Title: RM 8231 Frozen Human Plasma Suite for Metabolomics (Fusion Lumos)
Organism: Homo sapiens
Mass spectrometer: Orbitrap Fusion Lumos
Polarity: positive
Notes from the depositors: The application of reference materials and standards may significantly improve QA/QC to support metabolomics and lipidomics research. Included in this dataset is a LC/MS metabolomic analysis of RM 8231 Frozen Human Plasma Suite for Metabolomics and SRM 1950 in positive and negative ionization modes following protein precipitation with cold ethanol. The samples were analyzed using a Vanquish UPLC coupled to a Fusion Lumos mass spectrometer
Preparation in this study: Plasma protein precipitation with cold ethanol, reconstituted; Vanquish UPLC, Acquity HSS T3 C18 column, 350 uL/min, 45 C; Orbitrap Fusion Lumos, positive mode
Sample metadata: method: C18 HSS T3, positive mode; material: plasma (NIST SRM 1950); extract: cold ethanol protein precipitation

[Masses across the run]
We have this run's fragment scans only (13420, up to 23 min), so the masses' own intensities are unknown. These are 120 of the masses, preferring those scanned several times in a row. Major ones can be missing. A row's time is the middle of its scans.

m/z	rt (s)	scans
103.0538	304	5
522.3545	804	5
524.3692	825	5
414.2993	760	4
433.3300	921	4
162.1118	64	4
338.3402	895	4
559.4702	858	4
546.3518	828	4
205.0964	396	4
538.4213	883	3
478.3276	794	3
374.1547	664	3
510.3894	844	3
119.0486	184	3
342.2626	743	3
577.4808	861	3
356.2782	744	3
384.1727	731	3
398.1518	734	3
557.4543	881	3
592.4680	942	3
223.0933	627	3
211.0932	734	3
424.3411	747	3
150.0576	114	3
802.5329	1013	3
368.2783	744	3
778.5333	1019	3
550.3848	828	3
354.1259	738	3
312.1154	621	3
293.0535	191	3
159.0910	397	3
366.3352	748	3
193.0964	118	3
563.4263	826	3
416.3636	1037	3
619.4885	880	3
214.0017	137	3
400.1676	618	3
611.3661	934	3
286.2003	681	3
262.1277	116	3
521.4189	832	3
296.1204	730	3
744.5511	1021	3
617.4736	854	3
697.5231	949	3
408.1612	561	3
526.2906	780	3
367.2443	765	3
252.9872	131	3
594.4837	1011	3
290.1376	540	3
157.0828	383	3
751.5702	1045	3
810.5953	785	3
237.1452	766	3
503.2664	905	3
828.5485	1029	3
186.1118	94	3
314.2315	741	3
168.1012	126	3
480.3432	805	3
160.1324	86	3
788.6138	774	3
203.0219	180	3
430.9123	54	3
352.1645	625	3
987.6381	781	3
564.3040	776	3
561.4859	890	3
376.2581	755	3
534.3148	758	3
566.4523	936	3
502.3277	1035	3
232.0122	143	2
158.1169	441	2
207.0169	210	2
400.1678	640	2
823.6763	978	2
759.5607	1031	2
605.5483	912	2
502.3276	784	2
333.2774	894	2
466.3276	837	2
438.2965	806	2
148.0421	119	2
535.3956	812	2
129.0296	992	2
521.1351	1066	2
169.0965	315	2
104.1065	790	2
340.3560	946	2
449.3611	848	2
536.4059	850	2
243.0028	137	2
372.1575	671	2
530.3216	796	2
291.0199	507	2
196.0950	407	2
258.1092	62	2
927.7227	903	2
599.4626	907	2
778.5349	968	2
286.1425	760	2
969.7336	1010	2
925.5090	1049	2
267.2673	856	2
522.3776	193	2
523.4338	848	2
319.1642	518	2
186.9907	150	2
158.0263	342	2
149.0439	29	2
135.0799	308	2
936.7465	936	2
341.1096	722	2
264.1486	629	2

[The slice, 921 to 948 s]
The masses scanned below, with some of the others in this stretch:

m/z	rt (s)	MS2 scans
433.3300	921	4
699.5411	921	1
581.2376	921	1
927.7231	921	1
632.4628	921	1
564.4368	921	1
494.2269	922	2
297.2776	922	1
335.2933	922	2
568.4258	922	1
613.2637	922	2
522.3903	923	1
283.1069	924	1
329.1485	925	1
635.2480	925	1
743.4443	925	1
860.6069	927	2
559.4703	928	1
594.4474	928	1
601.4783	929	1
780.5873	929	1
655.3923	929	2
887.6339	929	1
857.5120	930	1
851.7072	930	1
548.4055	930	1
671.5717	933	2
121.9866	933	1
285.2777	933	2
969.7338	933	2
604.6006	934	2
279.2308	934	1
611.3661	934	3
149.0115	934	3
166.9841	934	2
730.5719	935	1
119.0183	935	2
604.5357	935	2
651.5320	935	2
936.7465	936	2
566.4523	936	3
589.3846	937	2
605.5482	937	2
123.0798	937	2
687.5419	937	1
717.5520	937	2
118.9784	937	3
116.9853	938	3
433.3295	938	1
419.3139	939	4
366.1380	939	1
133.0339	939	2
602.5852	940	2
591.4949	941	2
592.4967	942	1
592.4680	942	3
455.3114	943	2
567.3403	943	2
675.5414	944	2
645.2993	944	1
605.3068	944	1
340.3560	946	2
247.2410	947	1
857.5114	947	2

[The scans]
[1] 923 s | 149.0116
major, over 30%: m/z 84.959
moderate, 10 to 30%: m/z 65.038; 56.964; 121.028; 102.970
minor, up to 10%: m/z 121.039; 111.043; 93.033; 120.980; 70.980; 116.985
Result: Likely calcium adduct ion: CaC3H9O4+. This scan alone may not settle the call. Estimated probability 0.94.

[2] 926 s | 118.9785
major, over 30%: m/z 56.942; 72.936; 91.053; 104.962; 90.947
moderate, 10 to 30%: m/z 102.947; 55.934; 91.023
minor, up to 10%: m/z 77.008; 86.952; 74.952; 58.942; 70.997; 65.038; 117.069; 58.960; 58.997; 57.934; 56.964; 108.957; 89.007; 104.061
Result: Likely iron adduct ion: FeC2H7O2+. Estimated probability 0.97.

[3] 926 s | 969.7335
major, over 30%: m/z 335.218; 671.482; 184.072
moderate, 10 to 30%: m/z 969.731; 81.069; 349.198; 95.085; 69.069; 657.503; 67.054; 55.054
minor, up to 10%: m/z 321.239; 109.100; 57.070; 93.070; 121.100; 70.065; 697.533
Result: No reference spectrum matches. No formula scored well. By mass alone: 121.100 C9H13+, 109.100 C8H13+, 95.085 C7H11+, 93.070 C7H9+, 81.069 C6H9+, 70.065 C4H8N+, 69.069 C5H9+, 67.054 C5H7+, 57.070 C4H9+, 55.054 C4H7+.

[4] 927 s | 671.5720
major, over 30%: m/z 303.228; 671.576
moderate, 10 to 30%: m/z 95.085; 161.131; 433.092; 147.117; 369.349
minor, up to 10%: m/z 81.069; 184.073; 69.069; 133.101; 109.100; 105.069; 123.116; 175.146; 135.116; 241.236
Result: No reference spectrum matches. No formula scored well. By mass alone: 161.131 C12H17+, 135.116 C10H15+, 123.116 C9H15+, 109.100 C8H13+, 105.069 C8H9+, 95.085 C7H11+, 81.069 C6H9+, 69.069 C5H9+.

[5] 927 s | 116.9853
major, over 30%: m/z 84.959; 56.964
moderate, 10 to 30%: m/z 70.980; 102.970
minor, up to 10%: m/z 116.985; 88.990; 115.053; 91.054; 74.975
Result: Reads as inorganic or metal-containing ion. Estimated probability 0.80.

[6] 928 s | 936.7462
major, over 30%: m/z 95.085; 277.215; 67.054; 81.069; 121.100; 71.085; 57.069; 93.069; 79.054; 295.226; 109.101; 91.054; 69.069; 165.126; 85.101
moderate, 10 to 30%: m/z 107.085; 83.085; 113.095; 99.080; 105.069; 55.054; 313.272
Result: Best ion formula, uncertain: C55H102NO10+. Estimated probability 0.56.
Fragment ions:
- 313.272 = C19H37O3+
- 277.215 = C18H29O2+
- 165.126 = C11H17O+
- 121.100 = C9H13+
- 113.095 = C7H13O+
- 109.101 = C8H13+
- 107.085 = C8H11+
- 105.069 = C8H9+
- 99.080 = C6H11O+
- 95.085 = C7H11+
- 93.069 = C7H9+
- 91.054 = C7H7+
- 85.101 = C6H13+
- 83.085 = C6H11+
- 81.069 = C6H9+
- 79.054 = C6H7+
- 71.085 = C5H11+
- 69.069 = C5H9+
- 67.054 = C5H7+
- 57.069 = C4H9+
- 55.054 = C4H7+

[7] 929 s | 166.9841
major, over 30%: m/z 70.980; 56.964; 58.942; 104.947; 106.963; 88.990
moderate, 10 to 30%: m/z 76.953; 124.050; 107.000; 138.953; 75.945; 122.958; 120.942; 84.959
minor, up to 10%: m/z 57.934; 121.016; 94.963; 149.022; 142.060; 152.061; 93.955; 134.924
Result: Reads as inorganic or metal-containing ion. Estimated probability 0.80.

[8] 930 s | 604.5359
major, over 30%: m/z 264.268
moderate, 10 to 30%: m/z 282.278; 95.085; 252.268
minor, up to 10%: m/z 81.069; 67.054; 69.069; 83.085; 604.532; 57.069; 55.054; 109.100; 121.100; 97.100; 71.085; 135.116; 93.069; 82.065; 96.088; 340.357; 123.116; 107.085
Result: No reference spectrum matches. No formula scored well. By mass alone: 95.085 C7H11+, 83.085 C6H11+, 81.069 C6H9+, 69.069 C5H9+, 67.054 C5H7+, 57.069 C4H9+, 55.054 C4H7+.

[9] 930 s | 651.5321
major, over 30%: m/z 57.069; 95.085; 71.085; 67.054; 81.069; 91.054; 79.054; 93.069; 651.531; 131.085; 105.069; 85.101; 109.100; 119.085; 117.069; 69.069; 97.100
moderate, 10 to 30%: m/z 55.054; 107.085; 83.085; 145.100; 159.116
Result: Best ion formula, uncertain: C43H71O4+.
Fragment ions:
- 651.531 = precursor
- 159.116 = C12H15+
- 145.100 = C11H13+
- 131.085 = C10H11+
- 119.085 = C9H11+
- 117.069 = C9H9+
- 109.100 = C8H13+
- 107.085 = C8H11+
- 105.069 = C8H9+
- 97.100 = C7H13+
- 95.085 = C7H11+
- 93.069 = C7H9+
- 91.054 = C7H7+
- 85.101 = C6H13+
- 83.085 = C6H11+
- 81.069 = C6H9+
- 79.054 = C6H7+
- 71.085 = C5H11+
- 69.069 = C5H9+
- 67.054 = C5H7+
- 57.069 = C4H9+
- 55.054 = C4H7+

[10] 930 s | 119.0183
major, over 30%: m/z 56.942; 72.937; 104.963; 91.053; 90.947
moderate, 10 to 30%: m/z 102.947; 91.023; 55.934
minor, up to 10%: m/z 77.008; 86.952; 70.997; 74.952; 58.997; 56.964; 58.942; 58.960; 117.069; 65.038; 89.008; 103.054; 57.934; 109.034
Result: Reads as inorganic or metal-containing ion. This scan alone may not settle the call. Estimated probability 0.78.

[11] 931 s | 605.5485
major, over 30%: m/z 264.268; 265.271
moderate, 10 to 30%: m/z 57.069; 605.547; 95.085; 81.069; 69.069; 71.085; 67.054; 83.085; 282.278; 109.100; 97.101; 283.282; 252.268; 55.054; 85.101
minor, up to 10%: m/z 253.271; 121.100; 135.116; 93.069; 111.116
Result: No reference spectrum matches. No formula scored well. By mass alone: 135.116 C10H15+, 121.100 C9H13+, 111.116 C8H15+, 109.100 C8H13+, 97.101 C7H13+, 95.085 C7H11+, 93.069 C7H9+, 85.101 C6H13+, 83.085 C6H11+, 81.069 C6H9+, 71.085 C5H11+, 69.069 C5H9+, 67.054 C5H7+, 57.069 C4H9+, 55.054 C4H7+.

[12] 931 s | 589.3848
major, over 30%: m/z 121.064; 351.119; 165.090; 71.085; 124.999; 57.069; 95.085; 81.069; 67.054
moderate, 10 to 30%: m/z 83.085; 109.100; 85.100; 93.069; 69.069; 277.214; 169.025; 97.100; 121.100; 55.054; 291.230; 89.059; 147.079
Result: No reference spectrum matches. Formula candidates: C31H58O8P+, score 0.49. By mass alone: 121.100 C9H13+, 121.064 C8H9O+, 109.100 C8H13+, 97.100 C7H13+, 95.085 C7H11+, 93.069 C7H9+, 89.059 C4H9O2+, 85.100 C6H13+, 83.085 C6H11+, 81.069 C6H9+, 71.085 C5H11+, 69.069 C5H9+, 67.054 C5H7+, 57.069 C4H9+, 55.054 C4H7+.

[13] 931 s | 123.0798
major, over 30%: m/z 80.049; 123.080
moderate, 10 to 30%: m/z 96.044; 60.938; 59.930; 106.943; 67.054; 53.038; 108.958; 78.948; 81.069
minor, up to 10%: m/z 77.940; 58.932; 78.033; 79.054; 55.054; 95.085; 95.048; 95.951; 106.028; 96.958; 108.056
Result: Best ion formula, uncertain: C8H11O+. Possibly formed in the source.

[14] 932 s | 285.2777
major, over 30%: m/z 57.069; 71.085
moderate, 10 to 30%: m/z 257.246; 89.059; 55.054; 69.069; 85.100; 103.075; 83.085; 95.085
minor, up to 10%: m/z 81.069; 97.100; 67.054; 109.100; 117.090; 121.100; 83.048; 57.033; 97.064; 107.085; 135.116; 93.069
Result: A weak lead: FA 16:0 ethyl ester, C18H36O2, [M+H]+. Estimated probability 0.65.
Fragment ions:
- 257.246 = C16H33O2+ loss of C2H4
- 121.100 = C9H13+
- 117.090 = C6H13O2+
- 109.100 = C8H13+
- 103.075 = C5H11O2+
- 97.100 = C7H13+
- 95.085 = C7H11+
- 85.100 = C6H13+
- 83.085 = C6H11+
- 81.069 = C6H9+
- 71.085 = C5H11+
- 69.069 = C5H9+
- 67.054 = C5H7+
- 57.069 = C4H9+
- 55.054 = C4H7+

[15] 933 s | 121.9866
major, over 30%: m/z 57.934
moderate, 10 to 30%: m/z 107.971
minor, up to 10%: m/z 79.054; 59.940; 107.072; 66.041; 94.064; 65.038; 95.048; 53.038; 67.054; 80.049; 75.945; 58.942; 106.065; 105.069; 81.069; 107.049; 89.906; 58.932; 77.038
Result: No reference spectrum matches. No formula scored well.

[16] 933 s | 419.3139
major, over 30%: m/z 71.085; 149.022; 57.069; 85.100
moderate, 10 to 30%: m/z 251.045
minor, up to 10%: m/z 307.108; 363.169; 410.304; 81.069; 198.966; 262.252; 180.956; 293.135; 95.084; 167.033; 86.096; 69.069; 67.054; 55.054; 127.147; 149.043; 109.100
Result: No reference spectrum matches. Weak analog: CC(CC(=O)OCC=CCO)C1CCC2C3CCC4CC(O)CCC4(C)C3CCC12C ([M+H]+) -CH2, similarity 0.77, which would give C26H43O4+. Formula candidates: C26H43O4+, score 0.86. Under C26H43O4+: assigned product ions: 149.022 C8H5O3+, 85.100 C6H13+, 81.069 C6H9+, 71.085 C5H11+, 57.069 C4H9+.

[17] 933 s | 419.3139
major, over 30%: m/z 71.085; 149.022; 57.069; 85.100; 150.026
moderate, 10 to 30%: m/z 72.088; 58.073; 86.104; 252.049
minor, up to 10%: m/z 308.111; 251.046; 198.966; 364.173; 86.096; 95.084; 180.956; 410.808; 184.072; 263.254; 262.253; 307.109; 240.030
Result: [M+H]+ of C26H42O4; a weak lead is Diisononyl phthalate, CC(C)CCCCCCOC(=O)c1ccccc1C(=O)OCCCCCCC(C)C or something close to it. Estimated probability 0.69. Likely class: Benzene and substituted derivatives.
Fragment ions:
- 149.022 = C8H5O3+
- 95.084 = C7H11+
- 85.100 = C6H13+
- 71.085 = C5H11+
- 57.069 = C4H9+
Chance of each structure for C26H42O4 [M+H]+:
- Diisononyl phthalate, CC(C)CCCCCCOC(=O)c1ccccc1C(=O)OCCCCCCC(C)C (0.37)
- Bis(3,5,5-trimethylhexyl) phthalate, CC(CCOC(=O)c1ccccc1C(=O)OCCC(C)CC(C)(C)C)CC(C)(C)C (0.09)
- CC(C)CCCCCCCOC(=O)c1ccccc1C(=O)OCCCCCC(C)C (0.06)
- Dinonyl phthalate, CCCCCCCCCOC(=O)c1ccccc1C(=O)OCCCCCCCCC (0.03)
- bis(2,6-dimethylheptyl) benzene-1,2-dicarboxylate, CC(C)CCCC(C)COC(=O)c1ccccc1C(=O)OCC(C)CCCC(C)C (0.03)
- not listed (0.42)

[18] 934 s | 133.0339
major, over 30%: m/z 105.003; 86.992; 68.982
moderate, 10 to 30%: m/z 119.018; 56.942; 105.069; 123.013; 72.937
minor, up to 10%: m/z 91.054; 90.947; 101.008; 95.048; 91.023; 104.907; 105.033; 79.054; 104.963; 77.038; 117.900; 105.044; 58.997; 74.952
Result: Likely magnesium adduct ion: MgC3H9O4+. Estimated probability 0.97.

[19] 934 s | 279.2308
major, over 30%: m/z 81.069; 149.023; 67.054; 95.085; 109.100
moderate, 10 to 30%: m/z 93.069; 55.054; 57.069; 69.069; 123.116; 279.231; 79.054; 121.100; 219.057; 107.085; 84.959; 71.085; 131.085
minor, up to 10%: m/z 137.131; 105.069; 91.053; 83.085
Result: A weak lead: FA 18:2;O, C18H32O3, [M+H-H2O]+. Estimated probability 0.55.
Fragment ions:
- 279.231 = precursor
- 137.131 = C10H17+
- 131.085 = C10H11+
- 123.116 = C9H15+
- 121.100 = C9H13+
- 109.100 = C8H13+
- 107.085 = C8H11+
- 105.069 = C8H9+
- 95.085 = C7H11+
- 93.069 = C7H9+
- 91.053 = C7H7+
- 83.085 = C6H11+
- 81.069 = C6H9+
- 79.054 = C6H7+
- 71.085 = C5H11+
- 69.069 = C5H9+
- 67.054 = C5H7+
- 57.069 = C4H9+
- 55.054 = C4H7+

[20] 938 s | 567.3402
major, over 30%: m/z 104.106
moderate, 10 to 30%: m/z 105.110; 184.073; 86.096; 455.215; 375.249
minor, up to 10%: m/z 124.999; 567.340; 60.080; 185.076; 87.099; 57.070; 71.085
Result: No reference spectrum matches. No formula scored well. By mass alone: 104.106 C5H14NO+, 86.096 C5H12N+, 60.080 C3H10N+.

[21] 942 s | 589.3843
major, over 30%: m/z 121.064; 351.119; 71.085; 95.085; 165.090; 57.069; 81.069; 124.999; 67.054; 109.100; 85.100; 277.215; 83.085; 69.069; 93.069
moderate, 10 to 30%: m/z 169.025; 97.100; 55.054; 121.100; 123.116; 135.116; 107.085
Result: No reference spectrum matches. Formula candidates: C31H58O8P+, score 0.56. The first would be C31H57O8P as [M+H]+. Under C31H58O8P+: assigned ions: 351.119 C14H24O8P+, 277.215 C18H29O2+, 169.025 C4H10O5P+, 165.090 C10H13O2+, 135.116 C10H15+, 124.999 C2H6O4P+, 123.116 C9H15+, 121.100 C9H13+, 121.064 C8H9O+, 109.100 C8H13+, 107.085 C8H11+, 97.100 C7H13+, 95.085 C7H11+, 93.069 C7H9+, 85.100 C6H13+, 83.085 C6H11+, 81.069 C6H9+, 71.085 C5H11+, 69.069 C5H9+, 67.054 C5H7+, 57.069 C4H9+, 55.054 C4H7+.

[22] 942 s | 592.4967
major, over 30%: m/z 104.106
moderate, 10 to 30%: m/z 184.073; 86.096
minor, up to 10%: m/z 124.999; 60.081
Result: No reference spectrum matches. No formula scored well. By mass alone: 104.106 C5H14NO+, 86.096 C5H12N+, 60.081 C3H10N+.

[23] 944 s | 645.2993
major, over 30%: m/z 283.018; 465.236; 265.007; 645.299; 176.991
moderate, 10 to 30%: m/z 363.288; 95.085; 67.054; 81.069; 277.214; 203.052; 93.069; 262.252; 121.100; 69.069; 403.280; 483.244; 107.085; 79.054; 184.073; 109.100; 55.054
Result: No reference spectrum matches. No formula scored well. Losses from the precursor: C6H10O5 to 483.244, C6H12O6 to 465.236. By mass alone: 121.100 C9H13+, 109.100 C8H13+, 107.085 C8H11+, 95.085 C7H11+, 93.069 C7H9+, 81.069 C6H9+, 79.054 C6H7+, 69.069 C5H9+, 67.054 C5H7+, 55.054 C4H7+.

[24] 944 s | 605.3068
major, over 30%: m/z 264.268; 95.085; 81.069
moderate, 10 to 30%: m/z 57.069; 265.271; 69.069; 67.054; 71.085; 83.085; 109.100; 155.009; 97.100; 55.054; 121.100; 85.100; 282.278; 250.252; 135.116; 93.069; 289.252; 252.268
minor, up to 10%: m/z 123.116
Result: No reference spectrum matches. No formula scored well. By mass alone: 135.116 C10H15+, 123.116 C9H15+, 121.100 C9H13+, 109.100 C8H13+, 97.100 C7H13+, 95.085 C7H11+, 93.069 C7H9+, 85.100 C6H13+, 83.085 C6H11+, 81.069 C6H9+, 71.085 C5H11+, 69.069 C5H9+, 67.054 C5H7+, 57.069 C4H9+, 55.054 C4H7+.

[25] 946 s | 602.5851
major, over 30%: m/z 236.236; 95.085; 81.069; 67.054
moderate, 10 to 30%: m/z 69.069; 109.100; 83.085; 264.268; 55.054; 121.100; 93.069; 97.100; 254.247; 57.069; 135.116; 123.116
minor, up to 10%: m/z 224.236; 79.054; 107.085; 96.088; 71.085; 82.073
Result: The ion is C40H76NO2+. Estimated probability 0.99. Likely class: Sphingolipids.
Fragment ions:
- 264.268 = C18H34N+
- 254.247 = C16H32NO+
- 236.236 = C16H30N+
- 224.236 = C15H30N+
- 135.116 = C10H15+
- 123.116 = C9H15+
- 121.100 = C9H13+
- 109.100 = C8H13+
- 107.085 = C8H11+
- 97.100 = C7H13+
- 95.085 = C7H11+
- 93.069 = C7H9+
- 83.085 = C6H11+
- 81.069 = C6H9+
- 79.054 = C6H7+
- 71.085 = C5H11+
- 69.069 = C5H9+
- 67.054 = C5H7+
- 57.069 = C4H9+
- 55.054 = C4H7+

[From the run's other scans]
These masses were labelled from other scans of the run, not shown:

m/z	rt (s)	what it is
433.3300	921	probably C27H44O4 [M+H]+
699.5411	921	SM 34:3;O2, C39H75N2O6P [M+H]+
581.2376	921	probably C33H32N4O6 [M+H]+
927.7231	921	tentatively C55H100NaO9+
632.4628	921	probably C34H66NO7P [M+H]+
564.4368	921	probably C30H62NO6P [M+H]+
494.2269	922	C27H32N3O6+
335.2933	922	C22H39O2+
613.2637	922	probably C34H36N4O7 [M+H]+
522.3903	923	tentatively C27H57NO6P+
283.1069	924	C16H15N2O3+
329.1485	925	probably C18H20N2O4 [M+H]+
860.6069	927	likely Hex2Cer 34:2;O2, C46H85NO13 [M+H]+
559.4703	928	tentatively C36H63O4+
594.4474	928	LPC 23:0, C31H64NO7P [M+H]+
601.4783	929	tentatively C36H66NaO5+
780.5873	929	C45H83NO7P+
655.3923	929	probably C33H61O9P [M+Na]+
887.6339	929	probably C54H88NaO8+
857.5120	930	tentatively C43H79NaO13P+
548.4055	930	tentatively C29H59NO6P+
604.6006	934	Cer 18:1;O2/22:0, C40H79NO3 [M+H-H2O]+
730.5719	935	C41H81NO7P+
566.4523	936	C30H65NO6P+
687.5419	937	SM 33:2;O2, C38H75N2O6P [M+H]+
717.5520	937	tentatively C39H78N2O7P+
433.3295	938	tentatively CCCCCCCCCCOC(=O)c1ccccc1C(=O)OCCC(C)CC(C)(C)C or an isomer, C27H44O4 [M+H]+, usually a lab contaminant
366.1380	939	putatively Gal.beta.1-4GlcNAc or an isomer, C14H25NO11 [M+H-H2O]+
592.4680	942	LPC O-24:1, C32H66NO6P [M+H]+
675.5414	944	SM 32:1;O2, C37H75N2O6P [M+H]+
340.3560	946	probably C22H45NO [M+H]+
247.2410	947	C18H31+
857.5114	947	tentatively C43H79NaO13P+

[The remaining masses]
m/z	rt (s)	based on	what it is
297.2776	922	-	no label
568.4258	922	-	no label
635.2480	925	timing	probably [M+Na]+ of the molecule that gives 613.2637 (C34H36N4O7)
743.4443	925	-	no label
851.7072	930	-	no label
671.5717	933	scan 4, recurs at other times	no label (perhaps background, or a peak's tail)
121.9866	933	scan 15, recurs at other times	no label (perhaps background, or a peak's tail)
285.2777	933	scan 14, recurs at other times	tentatively FA 16:0 ethyl ester, C18H36O2 [M+H]+ (perhaps background, or a peak's tail)
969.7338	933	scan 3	no label
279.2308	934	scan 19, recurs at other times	tentatively FA 18:2;O, C18H32O3 [M+H-H2O]+ (perhaps background, or a peak's tail)
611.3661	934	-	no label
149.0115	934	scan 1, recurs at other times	probably a calcium adduct ion (perhaps background, or a peak's tail)
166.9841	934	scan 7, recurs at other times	probably an inorganic or metal-containing ion (perhaps background, or a peak's tail)
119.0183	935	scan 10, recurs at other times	probably an inorganic or metal-containing ion (perhaps background, or a peak's tail)
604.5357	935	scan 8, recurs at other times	no label (perhaps background, or a peak's tail)
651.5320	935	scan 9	tentatively C43H71O4+
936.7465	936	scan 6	tentatively C55H102NO10+
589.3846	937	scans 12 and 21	no label
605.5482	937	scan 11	no label
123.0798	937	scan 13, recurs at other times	tentatively C8H11O+ (perhaps background, or a peak's tail)
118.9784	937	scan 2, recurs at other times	probably an iron adduct ion (perhaps background, or a peak's tail)
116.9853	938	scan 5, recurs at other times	probably an inorganic or metal-containing ion (perhaps background, or a peak's tail)
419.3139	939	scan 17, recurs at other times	tentatively Diisononyl phthalate or an isomer, C26H42O4 [M+H]+, usually a lab contaminant (perhaps background, or a peak's tail)
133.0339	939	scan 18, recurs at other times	probably a magnesium adduct ion (perhaps background, or a peak's tail)
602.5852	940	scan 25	C40H76NO2+
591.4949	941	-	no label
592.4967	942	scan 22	no label
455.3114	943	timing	probably [M+Na]+ of the molecule that gives 433.3295 (C27H44O4), usually a lab contaminant
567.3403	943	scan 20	no label
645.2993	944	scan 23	no label
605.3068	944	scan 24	no label

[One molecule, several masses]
- At 922 s, 2 masses probably come from one molecule, C34H36N4O7: 613.2637 [M+H]+ and 635.2480 [M+Na]+.
- At 938 s, 2 masses probably come from one molecule, tentatively CCCCCCCCCCOC(=O)c1ccccc1C(=O)OCCC(C)CC(C)(C)C or an isomer (C27H44O4), usually a lab contaminant: 433.3295 [M+H]+ and 455.3114 [M+Na]+.